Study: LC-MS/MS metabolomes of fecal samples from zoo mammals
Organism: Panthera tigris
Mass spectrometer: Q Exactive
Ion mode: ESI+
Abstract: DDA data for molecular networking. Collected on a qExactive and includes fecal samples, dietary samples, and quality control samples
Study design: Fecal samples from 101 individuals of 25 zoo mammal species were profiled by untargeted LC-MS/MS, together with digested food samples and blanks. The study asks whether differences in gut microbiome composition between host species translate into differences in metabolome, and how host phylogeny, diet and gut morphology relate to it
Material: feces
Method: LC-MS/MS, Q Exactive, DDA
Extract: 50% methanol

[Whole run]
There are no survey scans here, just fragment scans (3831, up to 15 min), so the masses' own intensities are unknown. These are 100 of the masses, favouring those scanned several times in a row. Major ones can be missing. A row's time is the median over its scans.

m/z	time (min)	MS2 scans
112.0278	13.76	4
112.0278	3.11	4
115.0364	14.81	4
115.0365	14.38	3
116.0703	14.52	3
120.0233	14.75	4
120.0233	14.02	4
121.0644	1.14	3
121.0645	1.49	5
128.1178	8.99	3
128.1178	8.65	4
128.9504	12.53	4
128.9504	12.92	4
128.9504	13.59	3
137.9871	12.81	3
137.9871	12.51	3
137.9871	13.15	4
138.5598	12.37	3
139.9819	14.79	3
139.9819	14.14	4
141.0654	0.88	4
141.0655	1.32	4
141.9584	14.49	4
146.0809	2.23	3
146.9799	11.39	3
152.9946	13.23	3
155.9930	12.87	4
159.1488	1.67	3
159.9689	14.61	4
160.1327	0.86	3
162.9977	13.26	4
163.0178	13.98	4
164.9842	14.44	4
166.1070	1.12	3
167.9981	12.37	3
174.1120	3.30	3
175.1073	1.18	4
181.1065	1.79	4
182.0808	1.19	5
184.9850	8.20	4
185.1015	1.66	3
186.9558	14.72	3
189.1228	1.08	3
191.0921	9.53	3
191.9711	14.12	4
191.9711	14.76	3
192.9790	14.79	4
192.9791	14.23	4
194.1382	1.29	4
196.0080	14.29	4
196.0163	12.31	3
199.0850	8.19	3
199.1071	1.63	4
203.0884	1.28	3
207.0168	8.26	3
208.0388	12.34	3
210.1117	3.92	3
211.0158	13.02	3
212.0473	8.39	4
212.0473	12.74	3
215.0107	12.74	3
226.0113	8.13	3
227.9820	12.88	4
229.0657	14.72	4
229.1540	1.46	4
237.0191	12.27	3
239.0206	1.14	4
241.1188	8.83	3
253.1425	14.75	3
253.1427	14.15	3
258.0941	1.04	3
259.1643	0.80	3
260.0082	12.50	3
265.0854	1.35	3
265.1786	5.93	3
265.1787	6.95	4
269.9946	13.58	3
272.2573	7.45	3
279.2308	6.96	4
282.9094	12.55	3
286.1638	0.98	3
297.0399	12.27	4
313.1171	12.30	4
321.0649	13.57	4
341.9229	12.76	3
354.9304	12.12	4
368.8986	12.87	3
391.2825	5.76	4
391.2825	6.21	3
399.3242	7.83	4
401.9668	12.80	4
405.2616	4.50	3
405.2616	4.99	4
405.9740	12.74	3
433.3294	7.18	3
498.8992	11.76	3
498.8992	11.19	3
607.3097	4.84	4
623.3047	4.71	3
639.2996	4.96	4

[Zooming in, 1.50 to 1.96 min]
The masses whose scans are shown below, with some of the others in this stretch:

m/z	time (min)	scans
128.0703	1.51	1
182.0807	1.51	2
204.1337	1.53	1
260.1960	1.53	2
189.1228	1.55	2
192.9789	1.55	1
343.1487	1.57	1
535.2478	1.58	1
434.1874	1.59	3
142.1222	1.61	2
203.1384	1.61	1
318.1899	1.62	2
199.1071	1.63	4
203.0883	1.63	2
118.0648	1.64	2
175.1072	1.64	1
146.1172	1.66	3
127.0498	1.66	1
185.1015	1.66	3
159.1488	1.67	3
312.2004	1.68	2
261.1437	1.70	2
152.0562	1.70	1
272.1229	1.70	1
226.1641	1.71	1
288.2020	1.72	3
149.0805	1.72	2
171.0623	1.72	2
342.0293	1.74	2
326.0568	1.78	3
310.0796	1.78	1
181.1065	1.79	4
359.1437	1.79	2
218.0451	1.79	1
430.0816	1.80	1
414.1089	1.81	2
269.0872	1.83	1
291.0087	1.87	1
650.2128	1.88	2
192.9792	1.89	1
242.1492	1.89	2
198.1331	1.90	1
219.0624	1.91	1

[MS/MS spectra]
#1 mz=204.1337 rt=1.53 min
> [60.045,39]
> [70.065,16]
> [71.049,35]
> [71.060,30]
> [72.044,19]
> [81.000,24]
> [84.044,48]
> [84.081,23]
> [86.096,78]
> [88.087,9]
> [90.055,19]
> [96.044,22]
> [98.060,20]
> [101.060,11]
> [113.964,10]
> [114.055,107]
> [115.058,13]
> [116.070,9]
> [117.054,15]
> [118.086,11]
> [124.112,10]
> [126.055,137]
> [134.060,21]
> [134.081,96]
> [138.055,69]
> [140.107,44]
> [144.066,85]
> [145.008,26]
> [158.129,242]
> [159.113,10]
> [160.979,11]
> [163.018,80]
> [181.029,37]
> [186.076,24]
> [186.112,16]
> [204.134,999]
Tentative composition C8H18N3O3+.
Peak assignments: 204.134 C8H18N3O3+ (precursor) | 159.113 C7H15N2O2+ | 158.129 C7H16N3O+ | 144.066 C6H10NO3+ | 134.081 C5H12NO3+ | 126.055 C6H8NO2+ | 118.086 C5H12NO2+ | 117.054 C5H9O3+ | 114.055 C5H8NO2+ | 101.060 C5H9O2+ | 98.060 C5H8NO+ | 96.044 C5H6NO+ | 90.055 C3H8NO2+ | 86.096 C5H12N+ | 84.081 C5H10N+ | 84.044 C4H6NO+ | 72.044 C3H6NO+ | 71.060 C3H7N2+ | 71.049 C4H7O+ | 70.065 C4H8N+ | 60.045 C2H6NO+

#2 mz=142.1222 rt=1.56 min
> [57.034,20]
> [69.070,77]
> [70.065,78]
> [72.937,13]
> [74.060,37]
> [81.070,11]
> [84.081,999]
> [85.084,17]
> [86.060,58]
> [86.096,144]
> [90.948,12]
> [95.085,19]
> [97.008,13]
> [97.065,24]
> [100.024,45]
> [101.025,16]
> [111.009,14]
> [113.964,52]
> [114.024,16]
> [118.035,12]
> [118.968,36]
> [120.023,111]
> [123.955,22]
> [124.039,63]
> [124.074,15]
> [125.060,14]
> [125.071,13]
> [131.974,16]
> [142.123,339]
Ion C8H16NO+, likely [M+H]+ of C8H15NO; structure open.
Peak assignments: 142.123 C8H16NO+ (precursor) | 86.096 C5H12N+ | 86.060 C4H8NO+ | 84.081 C5H10N+ | 70.065 C4H8N+ | 69.070 C5H9+
Possible structures for C8H15NO [M+H]+ (probability): Pelletierine, CC(=O)CC1CCCCN1: 0.08 | Hygrine, CC(=O)CC1CCCN1C: 0.06 | none of these: 0.86

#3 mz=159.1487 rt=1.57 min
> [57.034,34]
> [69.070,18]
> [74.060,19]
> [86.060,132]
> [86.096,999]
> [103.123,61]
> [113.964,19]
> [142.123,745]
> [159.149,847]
Level 2: C3:0 Cadaverine | C8H18N2O | [M+H]+ | CCC(=O)NCCCCCN.
Peak assignments: 159.149 C8H19N2O+ (precursor) | 142.123 C8H16NO+ | 103.123 C5H15N2+ from *NCCCCCN | 86.096 C5H12N+ from *CCCCCN | 86.060 C4H8NO+ from *CNC(=O)CC | 74.060 C3H8NO+ | 69.070 C5H9+ | 57.034 C3H5O+

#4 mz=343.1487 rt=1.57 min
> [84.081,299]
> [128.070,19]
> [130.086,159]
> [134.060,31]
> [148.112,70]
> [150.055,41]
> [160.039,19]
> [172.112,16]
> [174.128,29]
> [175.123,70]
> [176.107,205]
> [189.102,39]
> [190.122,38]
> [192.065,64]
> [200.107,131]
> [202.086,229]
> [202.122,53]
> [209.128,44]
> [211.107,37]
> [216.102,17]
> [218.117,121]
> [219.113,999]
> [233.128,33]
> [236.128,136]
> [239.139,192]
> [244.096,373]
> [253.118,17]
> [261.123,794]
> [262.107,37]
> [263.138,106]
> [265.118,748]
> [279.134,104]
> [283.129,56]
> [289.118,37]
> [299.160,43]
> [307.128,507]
Ion C15H23N2O7+, likely [M+H]+ of C15H22N2O7; structure open. Class: Carboxylic acids and derivatives.
Peak assignments: 307.128 C15H19N2O5+ | 299.160 C14H23N2O5+ | 283.129 C13H19N2O5+ | 279.134 C14H19N2O4+ | 265.118 C13H17N2O4+ | 263.138 C14H19N2O3+ | 261.123 C14H17N2O3+ | 244.096 C14H14NO3+ | 239.139 C12H19N2O3+ | 236.128 C13H18NO3+ | 219.113 C12H15N2O2+ | 218.117 C13H16NO2+ | 209.128 C11H17N2O2+ | 202.122 C13H16NO+ | 202.086 C12H12NO2+ | 200.107 C13H14NO+ | 192.065 C10H10NO3+ | 176.107 C11H14NO+ | 175.123 C11H15N2+ | 150.055 C8H8NO2+ | 148.112 C10H14N+ | 130.086 C6H12NO2+ | 84.081 C5H10N+

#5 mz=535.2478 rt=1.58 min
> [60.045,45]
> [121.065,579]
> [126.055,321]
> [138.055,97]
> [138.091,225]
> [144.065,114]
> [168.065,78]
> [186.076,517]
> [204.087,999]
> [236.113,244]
Candidate ion formulas, none certain: C23H39N2O12+ 0.85. Assuming C23H39N2O12+: peaks explained: 236.113 C9H18NO6+, 204.087 C8H14NO5+, 186.076 C8H12NO4+, 168.065 C8H10NO3+, 144.065 C6H10NO3+, 138.091 C8H12NO+, 138.055 C7H8NO2+, 126.055 C6H8NO2+, 121.065 C8H9O+, 60.045 C2H6NO+. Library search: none.

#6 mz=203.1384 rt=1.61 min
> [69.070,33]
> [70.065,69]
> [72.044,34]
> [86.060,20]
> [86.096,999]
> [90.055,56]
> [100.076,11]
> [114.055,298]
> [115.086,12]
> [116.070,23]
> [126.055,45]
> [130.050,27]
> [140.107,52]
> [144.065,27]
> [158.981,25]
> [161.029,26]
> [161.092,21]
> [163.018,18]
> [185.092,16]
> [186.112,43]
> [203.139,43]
The ion is C9H19N2O3+. Class: Carboxylic acids and derivatives.
Peak assignments: 203.139 C9H19N2O3+ (precursor) | 186.112 C9H16NO3+ | 140.107 C8H14NO+ | 126.055 C6H8NO2+ | 114.055 C5H8NO2+ | 90.055 C3H8NO2+ | 86.096 C5H12N+ | 70.065 C4H8N+

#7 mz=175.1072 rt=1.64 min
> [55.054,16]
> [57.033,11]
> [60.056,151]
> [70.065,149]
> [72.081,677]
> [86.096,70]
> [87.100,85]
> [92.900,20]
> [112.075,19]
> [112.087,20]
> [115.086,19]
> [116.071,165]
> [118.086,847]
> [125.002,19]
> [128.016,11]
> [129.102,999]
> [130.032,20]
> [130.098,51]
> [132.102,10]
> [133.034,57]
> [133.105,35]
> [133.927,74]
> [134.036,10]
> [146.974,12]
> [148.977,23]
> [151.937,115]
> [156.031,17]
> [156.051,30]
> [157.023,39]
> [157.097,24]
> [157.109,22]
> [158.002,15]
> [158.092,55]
Level 3: C7H14N2O3 | [M+H]+ | Gly-Val or isomer | CC(C)C(N=C(O)CN)C(=O)O Ambiguous: CC(CC(N)=O)NC(C)C(=O)O fits too. Compound class: Organic acids and derivatives > Carboxylic acids and derivatives.
Peak assignments: 157.097 C7H13N2O2+ | 129.102 C6H13N2O+ | 118.086 C5H12NO2+ | 116.071 C5H10NO2+ | 115.086 C5H11N2O+ | 86.096 C5H12N+ | 72.081 C4H10N+ | 70.065 C4H8N+ | 55.054 C4H7+

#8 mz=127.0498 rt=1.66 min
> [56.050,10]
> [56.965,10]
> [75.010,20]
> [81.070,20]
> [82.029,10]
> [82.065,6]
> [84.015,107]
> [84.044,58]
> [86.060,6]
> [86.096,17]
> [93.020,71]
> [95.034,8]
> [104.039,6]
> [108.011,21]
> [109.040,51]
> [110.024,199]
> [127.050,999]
Ion C5H7N2O2+, likely [M+H]+ of C5H6N2O2; structure open.
Peak assignments: 127.050 C5H7N2O2+ (precursor) | 110.024 C5H4NO2+ | 109.040 C5H5N2O+ | 93.020 C5H3NO+• | 84.044 C4H6NO+ | 82.029 C4H4NO+ | 56.050 C3H6N+
Possible structures for C5H6N2O2 [M+H]+ (probability): Thymine, Cc1cnc(O)nc1O: 0.34 | 6-methyl-1H-pyrimidine-2,4-dione, Cc1cc(=O)[nH]c(=O)[nH]1: 0.11 | none of these: 0.55

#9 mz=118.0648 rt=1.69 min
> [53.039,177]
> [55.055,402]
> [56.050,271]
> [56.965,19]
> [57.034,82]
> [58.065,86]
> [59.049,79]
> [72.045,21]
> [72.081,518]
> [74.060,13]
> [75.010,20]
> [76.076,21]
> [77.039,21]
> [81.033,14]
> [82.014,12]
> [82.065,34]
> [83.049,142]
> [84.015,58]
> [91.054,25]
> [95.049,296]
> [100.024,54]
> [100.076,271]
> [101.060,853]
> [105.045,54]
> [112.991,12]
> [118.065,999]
Tentative composition C8H8N+. Another ion of the same compound would help confirm this. Some main peaks are unassigned, so the spectrum may be mixed.

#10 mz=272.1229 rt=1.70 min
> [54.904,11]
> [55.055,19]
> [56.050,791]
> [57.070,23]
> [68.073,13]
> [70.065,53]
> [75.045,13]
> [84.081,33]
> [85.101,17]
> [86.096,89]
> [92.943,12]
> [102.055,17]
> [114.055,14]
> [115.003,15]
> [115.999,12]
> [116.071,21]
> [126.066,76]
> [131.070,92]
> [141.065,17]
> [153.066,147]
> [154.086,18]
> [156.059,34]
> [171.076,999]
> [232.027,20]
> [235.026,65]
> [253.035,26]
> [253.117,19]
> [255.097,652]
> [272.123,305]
The ion is C11H18N3O5+. Class: Carboxylic acids and derivatives.
Peak assignments: 272.123 C11H18N3O5+ (precursor) | 255.097 C11H15N2O5+ | 171.076 C7H11N2O3+ | 153.066 C7H9N2O2+ | 131.070 C6H11O3+ | 126.066 C5H8N3O+ | 86.096 C5H12N+ | 70.065 C4H8N+ | 56.050 C3H6N+

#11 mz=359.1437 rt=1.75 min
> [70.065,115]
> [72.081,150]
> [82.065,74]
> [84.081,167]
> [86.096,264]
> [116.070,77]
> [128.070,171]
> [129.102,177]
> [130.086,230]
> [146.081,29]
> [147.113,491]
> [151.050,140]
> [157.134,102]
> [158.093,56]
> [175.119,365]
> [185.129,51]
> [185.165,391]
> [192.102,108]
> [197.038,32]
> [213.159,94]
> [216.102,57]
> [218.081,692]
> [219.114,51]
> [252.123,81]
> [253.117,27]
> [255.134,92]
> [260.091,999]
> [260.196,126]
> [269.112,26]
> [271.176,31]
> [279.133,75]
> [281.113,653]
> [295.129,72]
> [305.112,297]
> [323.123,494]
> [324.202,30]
Ion C15H23N2O8+, likely [M+H]+ of C15H22N2O8; structure open. This scan alone may not settle the call.
Peak assignments: 323.123 C15H19N2O6+ | 305.112 C15H17N2O5+ | 295.129 C14H19N2O5+ | 281.113 C13H17N2O5+ | 279.133 C14H19N2O4+ | 260.091 C14H14NO4+ | 255.134 C12H19N2O4+ | 252.123 C13H18NO4+ | 219.114 C12H15N2O2+ | 218.081 C12H12NO3+ | 216.102 C13H14NO2+ | 213.159 C11H21N2O2+ | 192.102 C11H14NO2+ | 157.134 C8H17N2O+ | 151.050 C7H7N2O2+ | 147.113 C6H15N2O2+ | 130.086 C6H12NO2+ | 129.102 C6H13N2O+ | 128.070 C6H10NO2+ | 116.070 C5H10NO2+ | 86.096 C5H12N+ | 84.081 C5H10N+ | 82.065 C5H8N+ | 72.081 C4H10N+ | 70.065 C4H8N+

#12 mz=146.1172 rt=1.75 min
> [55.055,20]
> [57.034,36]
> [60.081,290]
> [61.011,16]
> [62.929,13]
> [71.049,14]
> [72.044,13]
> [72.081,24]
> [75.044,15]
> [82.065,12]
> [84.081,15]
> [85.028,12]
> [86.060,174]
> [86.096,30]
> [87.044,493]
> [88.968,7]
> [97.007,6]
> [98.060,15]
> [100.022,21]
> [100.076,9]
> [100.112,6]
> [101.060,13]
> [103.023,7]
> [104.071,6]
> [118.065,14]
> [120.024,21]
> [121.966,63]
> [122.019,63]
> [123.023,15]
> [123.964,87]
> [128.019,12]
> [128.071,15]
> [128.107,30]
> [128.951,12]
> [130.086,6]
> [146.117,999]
The ion is C7H16NO2+. This scan alone may not settle the call.
Peak assignments: 146.117 C7H16NO2+ (precursor) | 128.107 C7H14NO+ | 87.044 C4H7O2+ | 86.096 C5H12N+ | 86.060 C4H8NO+ | 72.081 C4H10N+ | 60.081 C3H10N+ | 57.034 C3H5O+ | 55.055 C4H7+
Possible structures for C7H16NO2 [M]+ (probability): Acetylcholine, CC(=O)OCC[N+](C)(C)C: 0.12 | Deoxycarnitine, C[N+](C)(C)CCCC(=O)O: 0.07 | oxapropanium, C[N+](C)(C)CC1COCO1: 0.03 | none of these: 0.78

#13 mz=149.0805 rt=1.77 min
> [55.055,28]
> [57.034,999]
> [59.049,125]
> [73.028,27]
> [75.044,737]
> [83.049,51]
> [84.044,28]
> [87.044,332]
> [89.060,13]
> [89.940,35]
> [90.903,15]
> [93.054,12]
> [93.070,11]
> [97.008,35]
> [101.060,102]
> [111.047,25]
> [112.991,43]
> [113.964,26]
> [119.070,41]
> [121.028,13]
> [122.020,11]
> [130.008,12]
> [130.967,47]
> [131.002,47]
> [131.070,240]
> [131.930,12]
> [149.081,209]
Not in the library, but it fragments like Ethylene glycol diglycidyl ether (C(COCC1CO1)OCC1CO1) offset by -26.0157 = -C2H2. (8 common, 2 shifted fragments) Formula C6H12O4, [M+H]+. The formula is firmer than the structure.
Peak assignments: 149.081 C6H13O4+ (precursor) | 131.070 C6H11O3+ | 119.070 C5H11O3+ | 101.060 C5H9O2+ | 93.054 C3H9O3+ | 89.060 C4H9O2+ | 87.044 C4H7O2+ | 83.049 C5H7O+ | 75.044 C3H7O2+ | 73.028 C3H5O2+ | 59.049 C3H7O+ | 57.034 C3H5O+ | 55.055 C4H7+

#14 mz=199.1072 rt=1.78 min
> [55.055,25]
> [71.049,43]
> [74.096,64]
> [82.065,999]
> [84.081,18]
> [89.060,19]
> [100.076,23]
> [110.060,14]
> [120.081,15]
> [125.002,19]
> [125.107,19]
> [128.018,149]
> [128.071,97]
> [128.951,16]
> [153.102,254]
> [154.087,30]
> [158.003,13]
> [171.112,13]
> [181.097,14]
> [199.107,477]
The ion is C9H15N2O3+. Class: Carboxylic acids and derivatives.
Peak assignments: 199.107 C9H15N2O3+ (precursor) | 153.102 C8H13N2O+ | 128.071 C6H10NO2+ | 82.065 C5H8N+ | 74.096 C4H12N+ | 71.049 C4H7O+

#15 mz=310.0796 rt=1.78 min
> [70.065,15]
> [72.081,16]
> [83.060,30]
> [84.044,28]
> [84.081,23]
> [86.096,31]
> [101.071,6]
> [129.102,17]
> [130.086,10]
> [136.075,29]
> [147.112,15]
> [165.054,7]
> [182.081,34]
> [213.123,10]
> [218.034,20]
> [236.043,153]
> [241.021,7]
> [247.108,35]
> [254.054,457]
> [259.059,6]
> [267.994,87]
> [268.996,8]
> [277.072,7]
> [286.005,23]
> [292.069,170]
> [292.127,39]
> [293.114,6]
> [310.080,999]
Losses from the precursor: H2O to 292.069. Low-mass fragments fit 136.075 C8H10NO+, 86.096 C5H12N+, 84.044 C4H6NO+, 83.060 C4H7N2+. No formula scored well. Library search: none.

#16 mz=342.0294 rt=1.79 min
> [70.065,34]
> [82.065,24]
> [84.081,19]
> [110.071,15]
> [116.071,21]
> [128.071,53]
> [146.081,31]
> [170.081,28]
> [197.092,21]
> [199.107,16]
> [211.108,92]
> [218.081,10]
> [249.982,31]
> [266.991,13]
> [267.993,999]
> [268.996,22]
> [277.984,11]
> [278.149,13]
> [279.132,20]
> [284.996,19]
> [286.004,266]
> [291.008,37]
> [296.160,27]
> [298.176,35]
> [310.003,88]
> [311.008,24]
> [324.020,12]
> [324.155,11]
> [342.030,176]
Candidate ion formulas, none certain: C9H12NO13+ 0.84; C13H13ClN3O4S+ 0.09. The first would be C9H11NO13 as [M+H]+. Assuming C9H12NO13+: assigned product ions: 310.003 C8H8NO12+, 286.004 C6H8NO12+, 267.993 C6H6NO11+. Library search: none.

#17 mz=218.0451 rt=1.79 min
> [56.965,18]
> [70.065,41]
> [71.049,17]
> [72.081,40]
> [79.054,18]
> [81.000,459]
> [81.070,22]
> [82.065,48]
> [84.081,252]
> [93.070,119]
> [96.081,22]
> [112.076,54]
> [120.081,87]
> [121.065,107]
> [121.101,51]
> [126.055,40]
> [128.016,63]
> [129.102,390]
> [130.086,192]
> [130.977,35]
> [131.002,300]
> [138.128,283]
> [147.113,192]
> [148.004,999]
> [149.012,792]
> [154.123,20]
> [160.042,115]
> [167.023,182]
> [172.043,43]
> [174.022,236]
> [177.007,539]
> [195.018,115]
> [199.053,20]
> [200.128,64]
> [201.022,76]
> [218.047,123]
Ion C6H13NNaO4S+, likely [M+Na]+ of C6H13NO4S; structure open. Another ion of the same compound would help confirm this.
Peak assignments: 218.047 C6H13NNaO4S+ (precursor) | 160.042 C6H10NO2S+ | 148.004 C2H7NNaO3S+ | 130.086 C6H12NO2+ | 128.016 C5H6NOS+ | 126.055 C6H8NO2+ | 112.076 C6H10NO+ | 84.081 C5H10N+ | 82.065 C5H8N+ | 81.000 CH5O2S+ | 72.081 C4H10N+ | 70.065 C4H8N+

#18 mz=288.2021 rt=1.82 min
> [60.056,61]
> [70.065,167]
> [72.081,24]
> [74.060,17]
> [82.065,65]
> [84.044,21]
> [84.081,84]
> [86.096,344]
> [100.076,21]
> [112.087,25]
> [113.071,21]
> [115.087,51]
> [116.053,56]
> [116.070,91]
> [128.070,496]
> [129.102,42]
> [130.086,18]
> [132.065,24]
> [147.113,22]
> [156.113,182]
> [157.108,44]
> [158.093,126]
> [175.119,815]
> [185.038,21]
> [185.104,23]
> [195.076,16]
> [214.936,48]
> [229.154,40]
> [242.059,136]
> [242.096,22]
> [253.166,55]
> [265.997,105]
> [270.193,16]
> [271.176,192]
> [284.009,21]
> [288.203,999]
C12H25N5O3, [M+H]+: isoleucylarginine or an isomer (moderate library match). CCC(C)C(N)C(=O)NC(CCCN=C(N)N)C(=O)O. Compound class: Organic acids and derivatives / Carboxylic acids and derivatives.
Peak assignments: 288.203 C12H26N5O3+ (precursor) | 271.176 C12H23N4O3+ | 270.193 C12H24N5O2+ | 253.166 C12H21N4O2+ | 229.154 C11H21N2O3+ | 185.104 C7H13N4O2+ | 175.119 C6H15N4O2+ | 158.093 C6H12N3O2+ | 157.108 C6H13N4O+ | 156.113 C7H14N3O+ | 129.102 C6H13N2O+ | 116.070 C5H10NO2+ | 115.087 C5H11N2O+ | 113.071 C5H9N2O+ | 112.087 C5H10N3+ | 100.076 C5H10NO+ | 86.096 C5H12N+ | 84.081 C5H10N+ | 84.044 C4H6NO+ | 72.081 C4H10N+ | 70.065 C4H8N+

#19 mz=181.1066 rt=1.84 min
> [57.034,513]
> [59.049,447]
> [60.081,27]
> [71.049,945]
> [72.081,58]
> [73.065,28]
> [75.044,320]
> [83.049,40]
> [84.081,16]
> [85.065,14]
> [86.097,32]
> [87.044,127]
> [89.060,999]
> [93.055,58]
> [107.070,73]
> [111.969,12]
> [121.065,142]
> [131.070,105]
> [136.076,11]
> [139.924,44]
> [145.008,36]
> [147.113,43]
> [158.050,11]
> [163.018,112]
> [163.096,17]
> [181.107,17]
The ion is C7H17O5+. Class: Glycerolipids.
Peak assignments: 181.107 C7H17O5+ (precursor) | 131.070 C6H11O3+ | 107.070 C4H11O3+ | 93.055 C3H9O3+ | 89.060 C4H9O2+ | 87.044 C4H7O2+ | 83.049 C5H7O+ | 75.044 C3H7O2+ | 71.049 C4H7O+ | 59.049 C3H7O+ | 57.034 C3H5O+

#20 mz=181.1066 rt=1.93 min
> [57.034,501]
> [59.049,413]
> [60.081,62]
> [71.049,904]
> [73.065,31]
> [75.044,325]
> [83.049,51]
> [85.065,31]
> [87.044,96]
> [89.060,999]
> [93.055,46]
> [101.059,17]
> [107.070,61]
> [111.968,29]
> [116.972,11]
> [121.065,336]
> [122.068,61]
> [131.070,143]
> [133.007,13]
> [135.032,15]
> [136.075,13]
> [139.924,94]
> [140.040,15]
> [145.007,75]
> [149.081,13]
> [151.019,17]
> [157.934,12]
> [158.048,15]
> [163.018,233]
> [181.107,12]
Ion C7H17O5+, likely [M+H]+ of C7H16O5; structure open. Class: Glycerolipids.
Peak assignments: 181.107 C7H17O5+ (precursor) | 131.070 C6H11O3+ | 107.070 C4H11O3+ | 93.055 C3H9O3+ | 89.060 C4H9O2+ | 87.044 C4H7O2+ | 83.049 C5H7O+ | 75.044 C3H7O2+ | 71.049 C4H7O+ | 59.049 C3H7O+ | 57.034 C3H5O+
Possible structures for C7H16O5 [M+H]+ (probability): 3-(2-hydroxy-3-methoxypropoxy)propane-1,2-diol, COCC(O)COCC(O)CO: 0.16 | 3-[(2S)-3-hydroxy-2-methoxypropoxy]propane-1,2-diol, COC(CO)COCC(O)CO: 0.12 | COCC(CO)OC(CO)CO (in silico): 0.05 | 2-(2-hydroxy-3-methoxypropoxy)propane-1,3-diol, COCC(O)COC(CO)CO: 0.04 | none of these: 0.63

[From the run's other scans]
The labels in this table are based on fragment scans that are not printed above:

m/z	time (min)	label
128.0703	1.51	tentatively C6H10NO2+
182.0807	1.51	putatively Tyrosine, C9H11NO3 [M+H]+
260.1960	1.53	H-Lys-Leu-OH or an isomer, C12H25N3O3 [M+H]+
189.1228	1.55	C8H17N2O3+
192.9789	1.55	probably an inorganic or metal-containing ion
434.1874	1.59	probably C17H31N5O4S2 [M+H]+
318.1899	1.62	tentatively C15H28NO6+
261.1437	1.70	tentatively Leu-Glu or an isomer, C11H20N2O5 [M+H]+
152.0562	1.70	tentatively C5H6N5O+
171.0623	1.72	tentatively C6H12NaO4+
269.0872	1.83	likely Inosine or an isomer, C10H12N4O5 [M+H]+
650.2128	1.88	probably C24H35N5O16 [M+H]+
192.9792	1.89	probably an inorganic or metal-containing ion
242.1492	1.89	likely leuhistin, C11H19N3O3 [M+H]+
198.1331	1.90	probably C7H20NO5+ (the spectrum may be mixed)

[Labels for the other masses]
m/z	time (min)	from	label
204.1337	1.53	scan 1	tentatively C8H18N3O3+
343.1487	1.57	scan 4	probably C15H22N2O7 [M+H]+
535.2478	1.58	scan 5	unassigned
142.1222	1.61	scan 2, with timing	probably [M+H-NH3]+ of the molecule that gives 159.1488 (putatively C3:0 Cadaverine)
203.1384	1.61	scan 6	C9H19N2O3+
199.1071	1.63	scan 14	C9H15N2O3+
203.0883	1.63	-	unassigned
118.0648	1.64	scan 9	tentatively C8H8N+ (the spectrum may be mixed)
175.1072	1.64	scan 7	tentatively Gly-Val or an isomer, C7H14N2O3 [M+H]+
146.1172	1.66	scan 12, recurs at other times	probably C7H16NO2+ (perhaps background, or a peak's tail)
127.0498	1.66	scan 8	probably C5H6N2O2 [M+H]+
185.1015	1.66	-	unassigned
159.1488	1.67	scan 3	putatively C3:0 Cadaverine, C8H18N2O [M+H]+
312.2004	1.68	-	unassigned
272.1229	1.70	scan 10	C11H18N3O5+
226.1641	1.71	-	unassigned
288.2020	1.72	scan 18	tentatively isoleucylarginine or an isomer, C12H25N5O3 [M+H]+
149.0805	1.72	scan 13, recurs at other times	probably C6H12O4 [M+H]+ (perhaps background, or a peak's tail)
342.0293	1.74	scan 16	unassigned
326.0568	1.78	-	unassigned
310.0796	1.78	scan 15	unassigned
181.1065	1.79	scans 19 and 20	probably C7H16O5 [M+H]+
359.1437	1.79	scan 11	probably C15H22N2O8 [M+H]+
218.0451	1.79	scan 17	probably C6H13NO4S [M+Na]+
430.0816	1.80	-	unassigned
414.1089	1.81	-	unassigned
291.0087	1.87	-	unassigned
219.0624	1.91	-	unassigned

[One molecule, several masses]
- At 1.67 min, 2 masses probably come from one molecule, putatively C3:0 Cadaverine (C8H18N2O): 159.1488 [M+H]+ and 142.1222 [M+H-NH3]+.